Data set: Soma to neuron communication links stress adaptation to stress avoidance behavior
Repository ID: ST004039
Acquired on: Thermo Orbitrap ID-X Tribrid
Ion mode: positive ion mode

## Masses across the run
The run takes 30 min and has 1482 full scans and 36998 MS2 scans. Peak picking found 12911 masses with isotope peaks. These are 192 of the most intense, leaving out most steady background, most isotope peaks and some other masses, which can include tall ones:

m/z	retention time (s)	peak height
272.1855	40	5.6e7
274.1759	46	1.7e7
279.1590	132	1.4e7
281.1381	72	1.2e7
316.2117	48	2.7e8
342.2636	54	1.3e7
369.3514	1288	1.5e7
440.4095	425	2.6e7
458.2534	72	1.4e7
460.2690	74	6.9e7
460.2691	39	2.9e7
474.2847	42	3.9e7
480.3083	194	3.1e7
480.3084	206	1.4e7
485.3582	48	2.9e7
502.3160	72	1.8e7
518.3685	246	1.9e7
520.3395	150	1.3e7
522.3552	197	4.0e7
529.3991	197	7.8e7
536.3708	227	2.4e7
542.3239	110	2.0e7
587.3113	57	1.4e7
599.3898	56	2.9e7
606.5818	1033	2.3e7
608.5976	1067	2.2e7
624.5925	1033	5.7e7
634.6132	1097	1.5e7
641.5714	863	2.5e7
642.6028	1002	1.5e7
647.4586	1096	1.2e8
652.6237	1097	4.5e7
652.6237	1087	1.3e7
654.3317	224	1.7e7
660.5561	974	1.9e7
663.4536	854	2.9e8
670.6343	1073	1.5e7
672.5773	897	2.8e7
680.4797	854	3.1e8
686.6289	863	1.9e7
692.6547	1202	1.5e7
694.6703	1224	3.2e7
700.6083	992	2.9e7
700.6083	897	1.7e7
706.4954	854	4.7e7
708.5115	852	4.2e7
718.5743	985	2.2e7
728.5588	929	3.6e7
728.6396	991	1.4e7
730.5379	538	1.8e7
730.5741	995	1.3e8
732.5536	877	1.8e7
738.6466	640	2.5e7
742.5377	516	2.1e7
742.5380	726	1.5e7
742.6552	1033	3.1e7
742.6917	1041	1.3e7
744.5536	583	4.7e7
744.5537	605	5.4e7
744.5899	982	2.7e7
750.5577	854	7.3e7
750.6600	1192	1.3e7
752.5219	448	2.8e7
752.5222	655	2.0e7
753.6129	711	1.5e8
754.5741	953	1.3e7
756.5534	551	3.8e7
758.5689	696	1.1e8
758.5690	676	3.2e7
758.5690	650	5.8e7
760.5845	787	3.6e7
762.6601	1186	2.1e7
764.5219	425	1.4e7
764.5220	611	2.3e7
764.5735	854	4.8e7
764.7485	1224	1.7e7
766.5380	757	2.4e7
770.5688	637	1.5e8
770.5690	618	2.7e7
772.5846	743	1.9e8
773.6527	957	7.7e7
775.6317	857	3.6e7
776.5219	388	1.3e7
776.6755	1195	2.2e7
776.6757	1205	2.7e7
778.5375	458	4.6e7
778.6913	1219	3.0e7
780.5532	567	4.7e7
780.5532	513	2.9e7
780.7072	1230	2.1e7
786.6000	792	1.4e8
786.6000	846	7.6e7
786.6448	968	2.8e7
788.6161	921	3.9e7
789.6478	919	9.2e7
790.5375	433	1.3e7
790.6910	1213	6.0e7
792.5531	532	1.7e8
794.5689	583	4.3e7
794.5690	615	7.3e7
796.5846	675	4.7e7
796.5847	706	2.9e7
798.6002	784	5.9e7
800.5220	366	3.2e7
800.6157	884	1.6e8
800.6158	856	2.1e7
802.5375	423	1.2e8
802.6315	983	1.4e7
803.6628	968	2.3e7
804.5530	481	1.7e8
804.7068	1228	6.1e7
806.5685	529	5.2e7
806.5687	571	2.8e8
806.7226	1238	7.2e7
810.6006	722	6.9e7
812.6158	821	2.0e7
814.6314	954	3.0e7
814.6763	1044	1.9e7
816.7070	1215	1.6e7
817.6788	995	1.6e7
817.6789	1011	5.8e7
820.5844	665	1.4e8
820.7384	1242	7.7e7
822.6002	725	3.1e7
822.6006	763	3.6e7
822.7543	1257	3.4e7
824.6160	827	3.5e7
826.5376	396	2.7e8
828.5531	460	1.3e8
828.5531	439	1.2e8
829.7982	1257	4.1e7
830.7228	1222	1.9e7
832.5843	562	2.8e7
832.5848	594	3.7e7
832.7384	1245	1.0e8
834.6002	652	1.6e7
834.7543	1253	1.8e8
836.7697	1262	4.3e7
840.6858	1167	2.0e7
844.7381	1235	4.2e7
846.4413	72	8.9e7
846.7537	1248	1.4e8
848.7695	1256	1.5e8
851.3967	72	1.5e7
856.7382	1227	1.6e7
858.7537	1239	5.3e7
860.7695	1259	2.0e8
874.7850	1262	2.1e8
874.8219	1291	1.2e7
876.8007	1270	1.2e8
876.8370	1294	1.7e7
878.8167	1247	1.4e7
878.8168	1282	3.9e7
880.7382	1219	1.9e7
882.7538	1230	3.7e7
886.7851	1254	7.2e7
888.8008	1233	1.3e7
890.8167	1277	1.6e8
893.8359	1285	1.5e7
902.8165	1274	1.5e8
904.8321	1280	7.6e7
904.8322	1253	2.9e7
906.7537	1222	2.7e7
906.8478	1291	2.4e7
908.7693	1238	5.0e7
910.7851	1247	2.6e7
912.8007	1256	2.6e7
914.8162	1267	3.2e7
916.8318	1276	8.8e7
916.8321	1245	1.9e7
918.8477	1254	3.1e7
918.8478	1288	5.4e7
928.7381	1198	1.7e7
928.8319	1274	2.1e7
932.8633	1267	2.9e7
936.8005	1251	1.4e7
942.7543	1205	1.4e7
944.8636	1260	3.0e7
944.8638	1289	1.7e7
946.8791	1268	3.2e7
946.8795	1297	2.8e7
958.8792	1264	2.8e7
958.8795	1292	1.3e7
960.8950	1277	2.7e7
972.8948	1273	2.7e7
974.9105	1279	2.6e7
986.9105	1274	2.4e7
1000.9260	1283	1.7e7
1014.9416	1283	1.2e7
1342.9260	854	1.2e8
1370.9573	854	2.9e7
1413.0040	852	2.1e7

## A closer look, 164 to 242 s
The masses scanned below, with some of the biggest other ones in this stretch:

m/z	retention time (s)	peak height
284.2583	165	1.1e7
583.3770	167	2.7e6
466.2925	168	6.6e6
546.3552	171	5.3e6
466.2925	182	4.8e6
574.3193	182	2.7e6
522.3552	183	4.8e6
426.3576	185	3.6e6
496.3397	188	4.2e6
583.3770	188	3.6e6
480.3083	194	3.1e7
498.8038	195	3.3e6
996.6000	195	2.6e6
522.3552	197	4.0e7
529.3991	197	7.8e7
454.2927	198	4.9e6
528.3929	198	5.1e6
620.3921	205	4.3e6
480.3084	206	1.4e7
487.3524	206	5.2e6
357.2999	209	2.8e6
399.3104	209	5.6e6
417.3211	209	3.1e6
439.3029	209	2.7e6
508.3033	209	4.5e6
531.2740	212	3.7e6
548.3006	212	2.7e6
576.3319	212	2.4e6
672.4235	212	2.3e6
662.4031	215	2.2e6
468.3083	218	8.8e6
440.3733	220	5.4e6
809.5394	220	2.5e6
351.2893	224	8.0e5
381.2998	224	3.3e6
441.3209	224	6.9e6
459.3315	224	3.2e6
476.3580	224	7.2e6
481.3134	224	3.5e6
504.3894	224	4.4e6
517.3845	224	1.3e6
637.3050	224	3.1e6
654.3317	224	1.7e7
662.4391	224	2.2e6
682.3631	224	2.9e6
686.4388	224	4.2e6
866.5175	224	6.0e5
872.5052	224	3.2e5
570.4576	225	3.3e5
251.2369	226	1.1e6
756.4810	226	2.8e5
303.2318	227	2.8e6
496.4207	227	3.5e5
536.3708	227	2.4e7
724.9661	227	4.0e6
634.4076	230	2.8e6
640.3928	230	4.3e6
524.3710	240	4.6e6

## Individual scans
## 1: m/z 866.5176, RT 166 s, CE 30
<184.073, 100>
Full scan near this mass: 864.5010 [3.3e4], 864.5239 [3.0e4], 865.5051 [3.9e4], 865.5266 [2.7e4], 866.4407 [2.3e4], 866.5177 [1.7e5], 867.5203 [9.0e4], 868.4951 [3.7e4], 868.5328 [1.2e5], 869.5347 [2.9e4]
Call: Ion formula probably C46H77NO12P+.
Peak assignments:
184.073 C5H15NO4P+
Ranked candidates for C46H76NO12P [M+H]+:
CCC=CCC(O)C=CC=CC=CC=CC(O)C(O)CCCC(=O)OCC(COP(=O)([O-])OCC[N+](C)(C)C)OC(=O)CCCCCCCCc1oc(CCC)c(C)c1C 22%
CCC=CCC(O)C=CC=CC=CC=CC(O)C(O)CCCC(=O)OC(COC(=O)CCCCCCCCc1oc(CCC)c(C)c1C)COP(=O)([O-])OCC[N+](C)(C)C 20%
not listed 58%

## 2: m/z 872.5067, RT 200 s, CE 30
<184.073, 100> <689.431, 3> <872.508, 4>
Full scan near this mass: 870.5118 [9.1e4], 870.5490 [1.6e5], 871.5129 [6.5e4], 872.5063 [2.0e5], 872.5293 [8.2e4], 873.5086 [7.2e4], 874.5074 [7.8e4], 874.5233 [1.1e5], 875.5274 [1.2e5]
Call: Ion formula probably C46H76NNaO11P+. This ion alone may not settle the call.

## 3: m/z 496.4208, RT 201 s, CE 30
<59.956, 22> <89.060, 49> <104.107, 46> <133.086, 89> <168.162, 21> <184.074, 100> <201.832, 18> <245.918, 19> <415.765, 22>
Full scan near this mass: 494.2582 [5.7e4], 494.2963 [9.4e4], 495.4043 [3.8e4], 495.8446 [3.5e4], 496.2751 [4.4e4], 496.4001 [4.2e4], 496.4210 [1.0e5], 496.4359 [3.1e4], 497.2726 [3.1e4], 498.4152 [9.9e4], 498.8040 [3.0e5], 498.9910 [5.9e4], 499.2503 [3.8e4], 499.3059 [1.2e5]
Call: By mass alone: 133.086 C6H13O3+, 104.107 C5H14NO+, 89.060 C4H9O2+. Possible markers: 133.086 (polyethylene glycol unit), 104.107 (choline), 89.060 (polyethylene glycol unit). Formula: undetermined. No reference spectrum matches. The spectrum may be mixed.

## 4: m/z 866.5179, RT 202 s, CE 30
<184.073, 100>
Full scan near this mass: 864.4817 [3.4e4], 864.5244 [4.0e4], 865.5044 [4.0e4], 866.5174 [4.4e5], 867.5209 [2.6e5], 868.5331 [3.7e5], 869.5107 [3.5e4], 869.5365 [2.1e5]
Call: Ion formula probably C46H77NO12P+.
Peak assignments:
184.073 C5H15NO4P+
Ranked candidates for C46H76NO12P [M+H]+:
CCC=CCC(O)C=CC=CC=CC=CC(O)C(O)CCCC(=O)OCC(COP(=O)([O-])OCC[N+](C)(C)C)OC(=O)CCCCCCCCc1oc(CCC)c(C)c1C 22%
CCC=CCC(O)C=CC=CC=CC=CC(O)C(O)CCCC(=O)OC(COC(=O)CCCCCCCCc1oc(CCC)c(C)c1C)COP(=O)([O-])OCC[N+](C)(C)C 20%
not listed 58%

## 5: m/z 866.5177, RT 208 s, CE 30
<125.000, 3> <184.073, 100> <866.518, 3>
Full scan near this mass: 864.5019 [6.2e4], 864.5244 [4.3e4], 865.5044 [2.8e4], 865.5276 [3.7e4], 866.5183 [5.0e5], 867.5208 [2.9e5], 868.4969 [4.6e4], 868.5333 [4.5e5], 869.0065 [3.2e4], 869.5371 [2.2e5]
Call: Ion formula probably C46H77NO12P+.
Peak assignments:
866.518 C46H77NO12P+ (precursor)
184.073 C5H15NO4P+
Ranked candidates for C46H76NO12P [M+H]+:
CCC=CCC(O)C=CC=CC=CC=CC(O)C(O)CCCC(=O)OCC(COP(=O)([O-])OCC[N+](C)(C)C)OC(=O)CCCCCCCCc1oc(CCC)c(C)c1C 22%
CCC=CCC(O)C=CC=CC=CC=CC(O)C(O)CCCC(=O)OC(COC(=O)CCCCCCCCc1oc(CCC)c(C)c1C)COP(=O)([O-])OCC[N+](C)(C)C 20%
not listed 58%

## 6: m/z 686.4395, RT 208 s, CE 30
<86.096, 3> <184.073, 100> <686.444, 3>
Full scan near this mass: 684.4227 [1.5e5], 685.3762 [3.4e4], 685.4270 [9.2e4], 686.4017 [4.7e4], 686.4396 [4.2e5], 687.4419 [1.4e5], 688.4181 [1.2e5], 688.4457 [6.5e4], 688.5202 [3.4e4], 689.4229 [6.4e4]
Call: Probably PS O-30:4, C36H64NO9P, as [M+H]+.
Peak assignments:
686.444 C36H65NO9P+ (precursor)
184.073 C5H15NO4P+

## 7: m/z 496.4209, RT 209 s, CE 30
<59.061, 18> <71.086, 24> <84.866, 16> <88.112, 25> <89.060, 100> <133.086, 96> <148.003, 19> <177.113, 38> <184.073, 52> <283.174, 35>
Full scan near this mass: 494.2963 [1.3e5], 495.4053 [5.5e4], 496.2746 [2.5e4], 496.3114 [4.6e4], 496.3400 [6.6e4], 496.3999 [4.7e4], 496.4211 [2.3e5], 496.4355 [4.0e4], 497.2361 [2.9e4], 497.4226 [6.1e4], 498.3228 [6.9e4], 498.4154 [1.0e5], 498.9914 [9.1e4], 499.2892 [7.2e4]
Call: By mass alone: 133.086 C6H13O3+, 89.060 C4H9O2+, 88.112 C5H14N+, 71.086 C5H11+, 59.061 C2H7N2+. Possible markers: 133.086 (polyethylene glycol unit), 89.060 (polyethylene glycol unit). Formula: undetermined. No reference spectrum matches.

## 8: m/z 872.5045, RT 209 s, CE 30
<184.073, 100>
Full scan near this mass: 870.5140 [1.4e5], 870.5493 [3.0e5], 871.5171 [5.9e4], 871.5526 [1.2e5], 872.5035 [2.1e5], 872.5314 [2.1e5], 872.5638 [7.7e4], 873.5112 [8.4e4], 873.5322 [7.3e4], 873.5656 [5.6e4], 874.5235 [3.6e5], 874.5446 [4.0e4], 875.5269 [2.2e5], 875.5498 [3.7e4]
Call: Ion formula probably C46H76NNaO11P+. This ion alone may not settle the call. The spectrum may be mixed.

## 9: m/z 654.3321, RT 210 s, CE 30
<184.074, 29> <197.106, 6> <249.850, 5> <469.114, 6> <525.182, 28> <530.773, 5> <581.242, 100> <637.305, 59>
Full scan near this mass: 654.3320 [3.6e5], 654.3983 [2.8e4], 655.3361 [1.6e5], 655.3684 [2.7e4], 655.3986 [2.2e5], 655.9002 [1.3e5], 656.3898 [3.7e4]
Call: Ion formula probably C33H54NO8P2+.
Peak assignments:
637.305 C33H51O8P2+
581.242 C29H43O8P2+
184.074 C5H15NO4P+

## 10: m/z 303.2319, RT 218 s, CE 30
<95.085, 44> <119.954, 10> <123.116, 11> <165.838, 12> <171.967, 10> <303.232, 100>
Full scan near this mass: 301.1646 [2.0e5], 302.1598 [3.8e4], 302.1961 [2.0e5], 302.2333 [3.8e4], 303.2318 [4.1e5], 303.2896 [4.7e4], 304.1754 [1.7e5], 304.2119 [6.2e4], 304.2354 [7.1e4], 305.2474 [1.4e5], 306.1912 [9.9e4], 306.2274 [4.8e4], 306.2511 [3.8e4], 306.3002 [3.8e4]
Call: The ion is C20H31O2+.
Peak assignments:
303.232 C20H31O2+ (precursor)
123.116 C9H15+
95.085 C7H11+

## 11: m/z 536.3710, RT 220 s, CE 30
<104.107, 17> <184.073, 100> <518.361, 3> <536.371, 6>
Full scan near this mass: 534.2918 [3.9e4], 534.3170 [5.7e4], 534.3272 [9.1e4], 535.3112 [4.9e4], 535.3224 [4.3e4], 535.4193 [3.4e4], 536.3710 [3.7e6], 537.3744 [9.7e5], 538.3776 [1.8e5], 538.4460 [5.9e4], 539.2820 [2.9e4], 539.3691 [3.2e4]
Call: [M+H]+ of LPC 19:1, C27H54NO7P (rule-based lipid annotation).
Peak assignments:
536.371 C27H55NO7P+ (precursor)
184.073 C5H15NO4P+
104.107 C5H14NO+

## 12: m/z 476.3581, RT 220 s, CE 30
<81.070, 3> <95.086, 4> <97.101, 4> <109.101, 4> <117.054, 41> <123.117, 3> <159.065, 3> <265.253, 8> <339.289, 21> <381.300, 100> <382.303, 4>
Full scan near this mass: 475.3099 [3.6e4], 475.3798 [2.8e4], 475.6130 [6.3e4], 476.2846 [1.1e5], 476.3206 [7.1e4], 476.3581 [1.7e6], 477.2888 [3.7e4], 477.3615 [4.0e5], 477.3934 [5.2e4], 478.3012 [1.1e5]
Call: The ion is C25H50NO7+.
Peak assignments:
381.300 C23H41O4+
339.289 C21H39O3+
265.253 C18H33O+
117.054 C5H9O3+
109.101 C8H13+
95.086 C7H11+

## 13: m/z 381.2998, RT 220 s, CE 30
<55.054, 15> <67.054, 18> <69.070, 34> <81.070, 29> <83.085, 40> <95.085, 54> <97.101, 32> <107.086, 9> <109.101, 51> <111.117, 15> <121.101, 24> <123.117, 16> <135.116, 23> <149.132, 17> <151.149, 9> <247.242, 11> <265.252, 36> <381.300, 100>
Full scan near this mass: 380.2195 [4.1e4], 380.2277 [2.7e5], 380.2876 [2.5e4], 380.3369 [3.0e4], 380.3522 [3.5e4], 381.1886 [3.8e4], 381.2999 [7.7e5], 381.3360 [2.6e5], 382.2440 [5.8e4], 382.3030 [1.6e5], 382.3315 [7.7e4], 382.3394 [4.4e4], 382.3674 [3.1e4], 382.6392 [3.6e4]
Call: Comes out with scan 12, whose fragments include this mass, so it may be a piece formed before the scan. Going by this scan only: The ion is C23H41O4+.
Peak assignments:
381.300 C23H41O4+ (precursor)
265.252 C18H33O+
247.242 C18H31+
151.149 C11H19+
149.132 C11H17+
135.116 C10H15+
123.117 C9H15+
121.101 C9H13+
111.117 C8H15+
109.101 C8H13+
107.086 C8H11+
97.101 C7H13+
95.085 C7H11+
83.085 C6H11+
81.070 C6H9+
69.070 C5H9+
67.054 C5H7+
55.054 C4H7+

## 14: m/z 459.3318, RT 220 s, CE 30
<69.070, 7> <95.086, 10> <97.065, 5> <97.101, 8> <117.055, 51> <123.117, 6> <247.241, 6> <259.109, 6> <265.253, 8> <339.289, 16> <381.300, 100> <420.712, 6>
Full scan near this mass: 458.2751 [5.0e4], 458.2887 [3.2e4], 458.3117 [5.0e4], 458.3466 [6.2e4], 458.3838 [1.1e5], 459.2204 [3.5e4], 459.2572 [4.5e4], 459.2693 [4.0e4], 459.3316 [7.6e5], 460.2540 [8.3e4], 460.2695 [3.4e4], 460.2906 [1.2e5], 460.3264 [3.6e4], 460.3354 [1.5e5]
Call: Elutes with scan 12, and the two masses fit one molecule, C25H46O7, as [M+NH4]+ there and [M+H]+ here. That would make the ion C25H47O7+.
Peak assignments:
381.300 C23H41O4+
339.289 C21H39O3+
247.241 C18H31+
123.117 C9H15+
117.055 C5H9O3+
97.101 C7H13+
97.065 C6H9O+
95.086 C7H11+
69.070 C5H9+
Ranked candidates for C25H46O7 [M+H]+:
CCCCCCCCCCCCCCCC(CC(=O)OC(CO)COC(C)=O)OC(C)=O 9%
not listed 91%

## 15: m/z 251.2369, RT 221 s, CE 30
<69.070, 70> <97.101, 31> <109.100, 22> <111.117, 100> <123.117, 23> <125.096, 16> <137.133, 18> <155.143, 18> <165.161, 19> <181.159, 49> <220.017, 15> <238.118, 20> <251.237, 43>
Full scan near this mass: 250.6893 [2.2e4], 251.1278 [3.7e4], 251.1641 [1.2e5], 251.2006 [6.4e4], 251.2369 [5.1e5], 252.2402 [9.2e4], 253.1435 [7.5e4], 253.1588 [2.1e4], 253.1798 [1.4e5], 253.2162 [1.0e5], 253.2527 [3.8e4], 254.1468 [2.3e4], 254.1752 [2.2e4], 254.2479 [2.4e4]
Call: The ion is C17H31O+.
Peak assignments:
251.237 C17H31O+ (precursor)
181.159 C12H21O+
155.143 C10H19O+
137.133 C10H17+
125.096 C8H13O+
123.117 C9H15+
111.117 C8H15+
109.100 C8H13+
97.101 C7H13+
69.070 C5H9+

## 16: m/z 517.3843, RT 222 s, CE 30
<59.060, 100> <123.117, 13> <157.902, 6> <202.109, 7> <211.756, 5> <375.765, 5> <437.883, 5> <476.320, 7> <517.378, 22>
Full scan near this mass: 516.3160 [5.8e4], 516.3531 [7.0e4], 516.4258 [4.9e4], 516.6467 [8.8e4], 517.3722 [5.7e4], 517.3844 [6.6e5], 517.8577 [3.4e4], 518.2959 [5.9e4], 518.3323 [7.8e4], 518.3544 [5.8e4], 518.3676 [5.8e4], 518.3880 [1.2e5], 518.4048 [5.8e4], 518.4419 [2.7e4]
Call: The ion is C27H53N2O7+. This ion alone may not settle the call.
Peak assignments:
517.378 C27H53N2O7+ (precursor)
123.117 C9H15+
59.060 C2H7N2+

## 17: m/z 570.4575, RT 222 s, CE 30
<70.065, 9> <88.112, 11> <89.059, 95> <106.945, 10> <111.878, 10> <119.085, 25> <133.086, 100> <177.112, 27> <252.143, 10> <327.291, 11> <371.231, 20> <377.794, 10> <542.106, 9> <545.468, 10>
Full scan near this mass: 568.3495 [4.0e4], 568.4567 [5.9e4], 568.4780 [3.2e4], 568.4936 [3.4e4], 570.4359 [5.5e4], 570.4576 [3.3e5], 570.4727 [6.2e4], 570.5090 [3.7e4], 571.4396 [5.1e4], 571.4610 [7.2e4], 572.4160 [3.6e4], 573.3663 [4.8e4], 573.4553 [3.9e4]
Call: Likely formula C29H60O9 ([M+NH4]+, ion C29H64NO9+).
Peak assignments:
177.112 C8H17O4+
133.086 C6H13O3+
119.085 C9H11+
89.059 C4H9O2+
Ranked candidates for C29H60O9 [M+NH4]+:
CCCCCCCCCCCC(C)OCCOCCOCCOCCOCCOCCOCCOCCO 26%
CCCCCCCCCCCCCOCCOCCOCCOCCOCCOCCOCCOCCO 14%
CCCCCCCCCCC(CC)OCCOCCOCCOCCOCCOCCOCCOCCO (in silico) 4%
CCCCCCC(CCCCCC)OCCOCCOCCOCCOCCOCCOCCOCCO (in silico) 3%
not listed 53%

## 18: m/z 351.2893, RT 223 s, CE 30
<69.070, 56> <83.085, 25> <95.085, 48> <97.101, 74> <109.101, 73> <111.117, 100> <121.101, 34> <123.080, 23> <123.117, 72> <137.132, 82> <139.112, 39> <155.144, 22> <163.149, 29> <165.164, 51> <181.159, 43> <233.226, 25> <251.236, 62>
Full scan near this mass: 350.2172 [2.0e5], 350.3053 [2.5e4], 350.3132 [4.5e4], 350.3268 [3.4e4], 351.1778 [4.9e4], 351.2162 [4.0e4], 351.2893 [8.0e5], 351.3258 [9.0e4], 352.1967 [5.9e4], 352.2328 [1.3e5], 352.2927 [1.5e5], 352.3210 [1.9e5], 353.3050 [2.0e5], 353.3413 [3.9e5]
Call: The ion is C22H39O3+.
Peak assignments:
251.236 C17H31O+
233.226 C17H29+
181.159 C12H21O+
165.164 C12H21+
139.112 C9H15O+
137.132 C10H17+
123.117 C9H15+
123.080 C8H11O+
121.101 C9H13+
111.117 C8H15+
109.101 C8H13+
97.101 C7H13+
95.085 C7H11+
83.085 C6H11+
69.070 C5H9+

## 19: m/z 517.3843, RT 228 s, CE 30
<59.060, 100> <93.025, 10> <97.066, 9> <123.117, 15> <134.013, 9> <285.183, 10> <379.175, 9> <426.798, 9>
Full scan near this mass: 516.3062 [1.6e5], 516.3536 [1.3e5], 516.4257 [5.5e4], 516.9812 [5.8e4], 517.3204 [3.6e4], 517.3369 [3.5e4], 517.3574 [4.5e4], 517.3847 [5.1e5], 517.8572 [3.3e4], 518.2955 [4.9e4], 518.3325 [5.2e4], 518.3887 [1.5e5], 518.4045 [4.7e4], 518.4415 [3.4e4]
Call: The ion is C27H53N2O7+. This ion alone may not settle the call.
Peak assignments:
123.117 C9H15+
59.060 C2H7N2+

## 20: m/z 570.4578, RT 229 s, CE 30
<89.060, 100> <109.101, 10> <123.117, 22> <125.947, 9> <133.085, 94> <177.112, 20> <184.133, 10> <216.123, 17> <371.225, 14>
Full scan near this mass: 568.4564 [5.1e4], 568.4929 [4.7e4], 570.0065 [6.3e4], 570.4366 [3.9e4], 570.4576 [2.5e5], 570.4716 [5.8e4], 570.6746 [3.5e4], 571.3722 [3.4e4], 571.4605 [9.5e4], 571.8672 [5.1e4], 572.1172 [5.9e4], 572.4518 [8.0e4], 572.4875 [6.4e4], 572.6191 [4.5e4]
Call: Likely formula C29H60O9 ([M+NH4]+, ion C29H64NO9+). Likely class: Organooxygen compounds.
Peak assignments:
216.123 C10H18NO4+
184.133 C10H18NO2+
177.112 C8H17O4+
133.085 C6H13O3+
123.117 C9H15+
109.101 C8H13+
89.060 C4H9O2+
Ranked candidates for C29H60O9 [M+NH4]+:
CCCCCCCCCCCC(C)OCCOCCOCCOCCOCCOCCOCCOCCO 26%
CCCCCCCCCCCCCOCCOCCOCCOCCOCCOCCOCCOCCO 14%
CCCCCCCCCCC(CC)OCCOCCOCCOCCOCCOCCOCCOCCO (in silico) 4%
CCCCCCC(CCCCCC)OCCOCCOCCOCCOCCOCCOCCOCCO (in silico) 3%
not listed 53%

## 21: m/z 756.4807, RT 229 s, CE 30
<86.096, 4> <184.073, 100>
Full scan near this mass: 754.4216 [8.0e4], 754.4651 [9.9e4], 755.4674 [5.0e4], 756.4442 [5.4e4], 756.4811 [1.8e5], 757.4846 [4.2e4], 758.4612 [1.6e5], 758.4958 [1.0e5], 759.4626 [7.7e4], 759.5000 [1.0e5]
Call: Probably PS 34:4, C40H70NO10P, as [M+H]+.
Peak assignments:
184.073 C5H15NO4P+
86.096 C5H12N+

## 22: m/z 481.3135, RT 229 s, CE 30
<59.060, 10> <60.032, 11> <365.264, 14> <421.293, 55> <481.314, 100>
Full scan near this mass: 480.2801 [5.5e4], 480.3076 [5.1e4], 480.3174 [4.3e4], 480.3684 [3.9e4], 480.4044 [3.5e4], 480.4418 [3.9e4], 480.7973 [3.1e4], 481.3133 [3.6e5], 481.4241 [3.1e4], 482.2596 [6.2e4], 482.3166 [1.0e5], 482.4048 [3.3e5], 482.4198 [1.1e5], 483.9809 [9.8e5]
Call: Comes out with scan 14, and the two masses fit one molecule, C25H46O7, as [M+H]+ there and [M+Na]+ here. That would make the ion C25H46NaO7+.
Peak assignments:
481.314 C25H46NaO7+ (precursor)
421.293 C25H41O5+

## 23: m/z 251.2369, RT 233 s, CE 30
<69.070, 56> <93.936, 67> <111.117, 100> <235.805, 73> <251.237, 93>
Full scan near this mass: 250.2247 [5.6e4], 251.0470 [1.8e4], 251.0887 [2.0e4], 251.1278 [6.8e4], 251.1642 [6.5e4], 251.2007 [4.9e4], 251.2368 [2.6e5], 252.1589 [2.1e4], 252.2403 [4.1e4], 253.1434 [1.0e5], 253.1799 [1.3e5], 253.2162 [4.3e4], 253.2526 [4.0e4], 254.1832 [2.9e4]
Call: The ion is C17H31O+.
Peak assignments:
251.237 C17H31O+ (precursor)
111.117 C8H15+
69.070 C5H9+

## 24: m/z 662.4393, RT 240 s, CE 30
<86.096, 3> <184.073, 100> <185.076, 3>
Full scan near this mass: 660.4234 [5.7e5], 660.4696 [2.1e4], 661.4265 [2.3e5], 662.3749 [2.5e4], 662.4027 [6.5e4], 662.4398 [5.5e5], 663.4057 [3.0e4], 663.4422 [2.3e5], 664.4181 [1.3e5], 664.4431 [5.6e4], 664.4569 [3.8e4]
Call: Probably PS O-28:2, C34H64NO9P, as [M+H]+.
Peak assignments:
184.073 C5H15NO4P+

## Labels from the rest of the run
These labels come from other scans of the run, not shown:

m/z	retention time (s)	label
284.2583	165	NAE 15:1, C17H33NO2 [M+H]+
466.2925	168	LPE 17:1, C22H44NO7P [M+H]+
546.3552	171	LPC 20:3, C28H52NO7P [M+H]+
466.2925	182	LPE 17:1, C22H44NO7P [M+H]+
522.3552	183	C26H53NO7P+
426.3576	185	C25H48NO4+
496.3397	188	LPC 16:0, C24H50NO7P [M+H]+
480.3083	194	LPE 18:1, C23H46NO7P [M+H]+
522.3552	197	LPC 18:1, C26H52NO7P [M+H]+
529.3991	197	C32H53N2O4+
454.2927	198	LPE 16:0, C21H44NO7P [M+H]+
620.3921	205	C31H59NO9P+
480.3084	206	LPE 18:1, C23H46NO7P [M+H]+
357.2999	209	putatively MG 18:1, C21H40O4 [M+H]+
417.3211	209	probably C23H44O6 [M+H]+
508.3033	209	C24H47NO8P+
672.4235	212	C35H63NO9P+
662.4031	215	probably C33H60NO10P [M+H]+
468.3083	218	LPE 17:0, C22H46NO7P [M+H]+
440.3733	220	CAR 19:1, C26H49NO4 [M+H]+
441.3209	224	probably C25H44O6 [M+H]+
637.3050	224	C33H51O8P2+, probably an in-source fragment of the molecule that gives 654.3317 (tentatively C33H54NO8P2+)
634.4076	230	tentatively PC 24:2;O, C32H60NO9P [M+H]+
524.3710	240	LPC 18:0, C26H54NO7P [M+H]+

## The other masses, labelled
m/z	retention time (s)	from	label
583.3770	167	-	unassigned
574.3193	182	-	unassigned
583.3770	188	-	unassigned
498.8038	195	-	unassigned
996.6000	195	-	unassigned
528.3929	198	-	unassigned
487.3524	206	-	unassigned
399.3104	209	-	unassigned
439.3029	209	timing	probably [M+Na]+ of the molecule that gives 417.3211 (C23H44O6)
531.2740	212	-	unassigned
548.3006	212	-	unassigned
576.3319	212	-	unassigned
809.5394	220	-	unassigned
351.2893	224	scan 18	C22H39O3+
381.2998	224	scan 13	C23H41O4+
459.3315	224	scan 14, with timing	probably [M+H]+ of the molecule that gives 481.3134 (C25H46O7)
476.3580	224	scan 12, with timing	probably [M+NH4]+ of the molecule that gives 481.3134 (C25H46O7)
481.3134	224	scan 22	probably C25H46O7 [M+Na]+
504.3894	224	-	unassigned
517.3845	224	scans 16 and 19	probably C27H53N2O7+
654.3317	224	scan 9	tentatively C33H54NO8P2+
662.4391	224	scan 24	likely PS O-28:2, C34H64NO9P [M+H]+
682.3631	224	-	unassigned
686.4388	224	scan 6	likely PS O-30:4, C36H64NO9P [M+H]+
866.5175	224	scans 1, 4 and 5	tentatively C46H77NO12P+
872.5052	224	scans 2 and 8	tentatively C46H76NNaO11P+
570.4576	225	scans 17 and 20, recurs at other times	probably C29H60O9 [M+NH4]+ (perhaps background, or a peak's tail)
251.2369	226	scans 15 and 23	C17H31O+
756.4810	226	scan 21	likely PS 34:4, C40H70NO10P [M+H]+
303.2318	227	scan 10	C20H31O2+
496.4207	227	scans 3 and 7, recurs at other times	unassigned (perhaps background, or a peak's tail)
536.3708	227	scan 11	LPC 19:1, C27H54NO7P [M+H]+
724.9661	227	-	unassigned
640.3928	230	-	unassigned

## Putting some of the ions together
- At 209 s, 2 masses probably come from one molecule, C23H44O6: 417.3211 [M+H]+ and 439.3029 [M+Na]+.
- At 224 s, 3 masses probably come from one molecule, C25H46O7: 481.3134 [M+Na]+, 459.3315 [M+H]+ and 476.3580 [M+NH4]+.